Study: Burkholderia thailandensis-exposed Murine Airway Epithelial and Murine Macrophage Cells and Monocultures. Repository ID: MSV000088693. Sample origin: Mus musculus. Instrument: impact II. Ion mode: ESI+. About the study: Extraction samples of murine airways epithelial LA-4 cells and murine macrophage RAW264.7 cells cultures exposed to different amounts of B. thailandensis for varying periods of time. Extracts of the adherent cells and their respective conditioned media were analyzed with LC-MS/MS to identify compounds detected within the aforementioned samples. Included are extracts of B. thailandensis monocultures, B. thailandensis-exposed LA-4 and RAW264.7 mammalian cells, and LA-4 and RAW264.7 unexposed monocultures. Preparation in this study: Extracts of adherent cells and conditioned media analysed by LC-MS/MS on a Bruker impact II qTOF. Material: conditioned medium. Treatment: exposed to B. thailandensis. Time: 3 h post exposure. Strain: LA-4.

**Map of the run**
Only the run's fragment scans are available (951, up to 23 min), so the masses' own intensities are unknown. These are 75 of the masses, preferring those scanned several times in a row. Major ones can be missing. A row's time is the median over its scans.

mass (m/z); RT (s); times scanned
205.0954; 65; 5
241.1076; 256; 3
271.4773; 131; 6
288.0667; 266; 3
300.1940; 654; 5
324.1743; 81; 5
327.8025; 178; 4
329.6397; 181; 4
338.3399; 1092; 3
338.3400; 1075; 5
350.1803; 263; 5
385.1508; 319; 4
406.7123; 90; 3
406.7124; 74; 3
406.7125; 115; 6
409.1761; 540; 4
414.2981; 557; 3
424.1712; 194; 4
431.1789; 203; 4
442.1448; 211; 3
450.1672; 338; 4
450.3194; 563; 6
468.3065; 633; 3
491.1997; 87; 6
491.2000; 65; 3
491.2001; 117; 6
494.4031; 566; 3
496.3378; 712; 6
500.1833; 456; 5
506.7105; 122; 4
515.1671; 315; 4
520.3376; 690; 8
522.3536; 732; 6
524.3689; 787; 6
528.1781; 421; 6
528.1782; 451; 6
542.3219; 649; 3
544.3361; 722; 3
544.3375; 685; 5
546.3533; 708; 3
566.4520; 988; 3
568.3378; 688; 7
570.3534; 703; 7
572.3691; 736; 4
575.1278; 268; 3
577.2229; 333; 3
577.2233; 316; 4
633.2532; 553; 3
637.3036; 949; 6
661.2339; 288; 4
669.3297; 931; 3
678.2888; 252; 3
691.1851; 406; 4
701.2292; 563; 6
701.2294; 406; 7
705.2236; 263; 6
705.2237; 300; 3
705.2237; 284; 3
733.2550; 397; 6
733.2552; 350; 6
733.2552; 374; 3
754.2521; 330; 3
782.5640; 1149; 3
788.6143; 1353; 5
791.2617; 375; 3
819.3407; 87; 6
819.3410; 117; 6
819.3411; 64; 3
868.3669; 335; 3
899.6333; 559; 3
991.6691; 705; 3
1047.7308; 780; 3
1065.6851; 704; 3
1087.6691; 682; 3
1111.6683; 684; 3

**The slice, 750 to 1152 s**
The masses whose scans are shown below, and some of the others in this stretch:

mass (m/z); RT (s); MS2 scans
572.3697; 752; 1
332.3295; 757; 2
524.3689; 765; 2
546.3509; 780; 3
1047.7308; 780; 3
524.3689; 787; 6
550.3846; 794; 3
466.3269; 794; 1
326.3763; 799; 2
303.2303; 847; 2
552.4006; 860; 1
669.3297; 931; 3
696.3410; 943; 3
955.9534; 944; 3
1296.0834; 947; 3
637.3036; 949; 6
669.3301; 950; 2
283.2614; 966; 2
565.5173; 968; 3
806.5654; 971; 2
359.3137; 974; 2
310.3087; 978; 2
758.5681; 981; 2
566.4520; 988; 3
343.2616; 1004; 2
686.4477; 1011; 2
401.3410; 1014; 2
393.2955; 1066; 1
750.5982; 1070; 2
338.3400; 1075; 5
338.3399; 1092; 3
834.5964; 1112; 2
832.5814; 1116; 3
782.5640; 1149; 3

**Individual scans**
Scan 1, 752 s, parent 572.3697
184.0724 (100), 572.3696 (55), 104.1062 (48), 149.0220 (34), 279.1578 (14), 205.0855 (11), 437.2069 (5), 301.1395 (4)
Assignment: Level 3: LPC 22:4 | C30H54NO7P | [M+H]+. The chain is known only by its carbons and double bonds.
Peak assignments:
  572.3696 = C30H55NO7P+ (precursor)
  301.1395 = C11H26O7P+
  279.1578 = C16H23O4+
  205.0855 = C12H13O3+
  184.0724 = C5H15NO4P+
  149.0220 = C8H5O3+
  104.1062 = C5H14NO+

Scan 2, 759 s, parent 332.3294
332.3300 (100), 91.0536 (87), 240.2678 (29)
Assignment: [M]+ of C23H42N: Benzyl-dimethyl-tetradecylammonium, CCCCCCCCCCCCCC[N+](C)(C)Cc1ccccc1, or an isomer much like it. Estimated probability 0.97. Likely class: Benzene and substituted derivatives.
Peak assignments:
  332.3300 = C23H42N+ (precursor)
  240.2678 = C16H34N+ (loss of C7H8)
  91.0536 = C7H7+

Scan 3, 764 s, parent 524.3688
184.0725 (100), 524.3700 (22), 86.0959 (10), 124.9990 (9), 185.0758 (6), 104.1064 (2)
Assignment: Fragments are those of a lysophosphatidylcholine. Mass fits LPC 18:0, C26H54NO7P, as [M+H]+.
Peak assignments:
  524.3700 = C26H55NO7P+ (precursor)
  184.0725 = C5H15NO4P+
  124.9990 = C2H6O4P+
  86.0959 = C5H12N+

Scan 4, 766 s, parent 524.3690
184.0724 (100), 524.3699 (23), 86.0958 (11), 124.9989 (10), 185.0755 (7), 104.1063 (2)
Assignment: lysophosphatidylcholine; LPC 18:0; C26H54NO7P; [M+H]+.
Peak assignments:
  524.3699 = C26H55NO7P+ (precursor)
  184.0724 = C5H15NO4P+
  124.9989 = C2H6O4P+
  86.0958 = C5H12N+

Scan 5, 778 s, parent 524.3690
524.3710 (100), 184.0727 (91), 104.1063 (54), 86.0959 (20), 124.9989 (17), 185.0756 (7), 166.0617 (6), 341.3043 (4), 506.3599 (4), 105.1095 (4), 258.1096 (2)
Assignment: lysophosphatidylcholine; LPC 18:0; C26H54NO7P; [M+H]+. Branching and the place of the chain on the backbone are not determined.
Peak assignments:
  524.3710 = C26H55NO7P+ (precursor)
  341.3043 = C21H41O3+ (loss of C5H14NO4P)
  184.0727 = C5H15NO4P+
  166.0617 = C5H13NO3P+
  124.9989 = C2H6O4P+
  104.1063 = C5H14NO+
  86.0959 = C5H12N+

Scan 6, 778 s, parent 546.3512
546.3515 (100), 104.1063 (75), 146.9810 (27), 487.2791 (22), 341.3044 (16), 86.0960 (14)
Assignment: Lipid LPC 18:0 (C26H54NO7P, [M+Na]+), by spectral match. Branching and the place of the chain on the backbone are not determined. (lysophosphatidylcholine).
Peak assignments:
  546.3515 = C26H54NNaO7P+ (precursor)
  146.9810 = C2H5NaO4P+
  104.1063 = C5H14NO+
  86.0960 = C5H12N+

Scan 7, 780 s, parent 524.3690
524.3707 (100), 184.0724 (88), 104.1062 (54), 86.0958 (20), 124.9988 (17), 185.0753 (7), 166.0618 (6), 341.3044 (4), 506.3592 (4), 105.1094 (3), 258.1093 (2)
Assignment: Fragments are those of a lysophosphatidylcholine. Mass fits LPC 18:0, C26H54NO7P, as [M+H]+. The spectrum gives chain length, not branching or attachment site.
Peak assignments:
  524.3707 = C26H55NO7P+ (precursor)
  506.3592 = C26H53NO6P+ (loss of H2O)
  184.0724 = C5H15NO4P+
  166.0618 = C5H13NO3P+
  124.9988 = C2H6O4P+
  104.1062 = C5H14NO+
  86.0958 = C5H12N+

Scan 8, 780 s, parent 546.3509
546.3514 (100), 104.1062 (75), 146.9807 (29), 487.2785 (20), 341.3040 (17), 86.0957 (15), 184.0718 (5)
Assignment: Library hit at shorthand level: LPC 18:0 | C26H54NO7P | [M+Na]+. Class: lysophosphatidylcholine.
Peak assignments:
  546.3514 = C26H54NNaO7P+ (precursor)
  341.3040 = C21H41O3+
  146.9807 = C2H5NaO4P+
  104.1062 = C5H14NO+
  86.0957 = C5H12N+

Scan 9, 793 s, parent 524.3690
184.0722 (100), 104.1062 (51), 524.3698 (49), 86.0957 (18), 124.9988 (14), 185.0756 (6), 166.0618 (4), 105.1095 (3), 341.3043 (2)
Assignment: lysophosphatidylcholine; LPC 18:0; C26H54NO7P; [M+H]+. The spectrum gives chain length, not branching or attachment site.
Peak assignments:
  524.3698 = C26H55NO7P+ (precursor)
  184.0722 = C5H15NO4P+
  124.9988 = C2H6O4P+
  104.1062 = C5H14NO+
  86.0957 = C5H12N+

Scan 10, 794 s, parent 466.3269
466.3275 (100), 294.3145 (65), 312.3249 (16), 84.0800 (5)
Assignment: A weak lead: LPE O-18:1, C23H48NO6P, [M+H]+. Estimated probability 0.53.
Peak assignments:
  466.3275 = C23H49NO6P+ (precursor)
  312.3249 = C20H42NO+ (loss of C3H7O5P)
  294.3145 = C20H40N+ (loss of C3H9O6P)
  84.0800 = C5H10N+

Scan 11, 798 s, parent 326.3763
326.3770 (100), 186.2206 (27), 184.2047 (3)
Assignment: [M]+ of C22H48N; probably Didecyl-dimethylammonium, CCCCCCCCCC[N+](C)(C)CCCCCCCCCC or a near isomer. Estimated probability 0.90. Likely class: Organonitrogen compounds. A better scan would help confirm this.
Peak assignments:
  326.3770 = C22H48N+ (precursor)
  186.2206 = C12H28N+ (loss of C10H20)
  184.2047 = C12H26N+ (loss of C10H22)

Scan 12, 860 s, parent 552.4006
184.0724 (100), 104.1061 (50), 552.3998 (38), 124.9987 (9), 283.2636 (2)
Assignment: Likely formula C28H58NO7P ([M+H]+, ion C28H59NO7P+). Estimated probability 0.97. Likely class: Glycerophospholipids.
Peak assignments:
  552.3998 = C28H59NO7P+ (precursor)
  184.0724 = C5H15NO4P+
  124.9987 = C2H6O4P+
  104.1061 = C5H14NO+

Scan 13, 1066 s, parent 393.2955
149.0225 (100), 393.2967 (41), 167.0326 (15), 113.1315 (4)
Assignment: Best ion formula, uncertain: C22H42NaO4+.

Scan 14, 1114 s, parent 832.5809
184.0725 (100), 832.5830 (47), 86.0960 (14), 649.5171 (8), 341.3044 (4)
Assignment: Likely the lipid PC 40:7 (C48H82NO8P, [M+H]+). Estimated probability 0.87.
Peak assignments:
  832.5830 = C48H83NO8P+ (precursor)
  649.5171 = C43H69O4+ (loss of C5H14NO4P)
  184.0725 = C5H15NO4P+
  86.0960 = C5H12N+

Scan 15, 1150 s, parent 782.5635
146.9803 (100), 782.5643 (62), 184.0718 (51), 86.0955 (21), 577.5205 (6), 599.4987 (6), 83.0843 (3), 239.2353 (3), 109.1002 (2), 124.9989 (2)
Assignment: Likely formula C42H82NO8P ([M+Na]+, ion C42H82NNaO8P+). Estimated probability 0.73. Likely class: Glycerophospholipids.
Peak assignments:
  782.5643 = C42H82NNaO8P+ (precursor)
  146.9803 = C2H5NaO4P+
  86.0955 = C5H12N+

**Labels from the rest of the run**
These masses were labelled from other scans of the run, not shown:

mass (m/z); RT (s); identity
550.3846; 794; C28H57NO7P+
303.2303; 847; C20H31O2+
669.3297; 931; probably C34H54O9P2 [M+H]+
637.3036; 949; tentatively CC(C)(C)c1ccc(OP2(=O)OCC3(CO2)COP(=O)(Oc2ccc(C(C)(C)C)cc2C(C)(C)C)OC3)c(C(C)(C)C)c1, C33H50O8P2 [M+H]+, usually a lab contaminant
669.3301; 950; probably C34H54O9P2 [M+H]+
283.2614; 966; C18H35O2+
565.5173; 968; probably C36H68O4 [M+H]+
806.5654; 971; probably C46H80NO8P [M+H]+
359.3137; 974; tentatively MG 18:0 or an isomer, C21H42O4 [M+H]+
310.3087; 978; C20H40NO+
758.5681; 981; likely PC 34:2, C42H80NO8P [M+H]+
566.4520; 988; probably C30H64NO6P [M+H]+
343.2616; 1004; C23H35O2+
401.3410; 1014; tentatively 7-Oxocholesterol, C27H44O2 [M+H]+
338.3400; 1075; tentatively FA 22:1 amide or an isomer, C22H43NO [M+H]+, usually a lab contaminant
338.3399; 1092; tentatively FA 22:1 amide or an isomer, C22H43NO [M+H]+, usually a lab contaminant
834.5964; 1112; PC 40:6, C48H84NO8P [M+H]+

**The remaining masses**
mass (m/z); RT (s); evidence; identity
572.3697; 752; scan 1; LPC 22:4, C30H54NO7P [M+H]+
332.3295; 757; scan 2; Benzyl-dimethyl-tetradecylammonium or an isomer, C23H42N [M]+, usually a lab contaminant
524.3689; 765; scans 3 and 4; LPC 18:0, C26H54NO7P [M+H]+
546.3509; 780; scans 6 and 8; putatively LPC 18:0, C26H54NO7P [M+Na]+
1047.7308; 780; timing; probably [2M+H]+ of the molecule that gives 546.3509 (putatively LPC 18:0)
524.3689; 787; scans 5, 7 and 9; LPC 18:0, C26H54NO7P [M+H]+
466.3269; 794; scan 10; tentatively LPE O-18:1, C23H48NO6P [M+H]+
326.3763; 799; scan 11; likely Didecyl-dimethylammonium or an isomer, C22H48N [M]+, usually a lab contaminant
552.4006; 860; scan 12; probably C28H58NO7P [M+H]+
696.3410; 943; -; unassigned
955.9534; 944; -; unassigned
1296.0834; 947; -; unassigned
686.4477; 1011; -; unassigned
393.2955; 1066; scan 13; tentatively C22H42NaO4+
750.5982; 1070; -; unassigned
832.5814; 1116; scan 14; likely PC 40:7, C48H82NO8P [M+H]+
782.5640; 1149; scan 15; probably C42H82NO8P [M+Na]+

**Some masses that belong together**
- At 780 s, 2 masses probably come from one molecule, putatively LPC 18:0 (C26H54NO7P): 546.3509 [M+Na]+ and 1047.7308 [2M+H]+.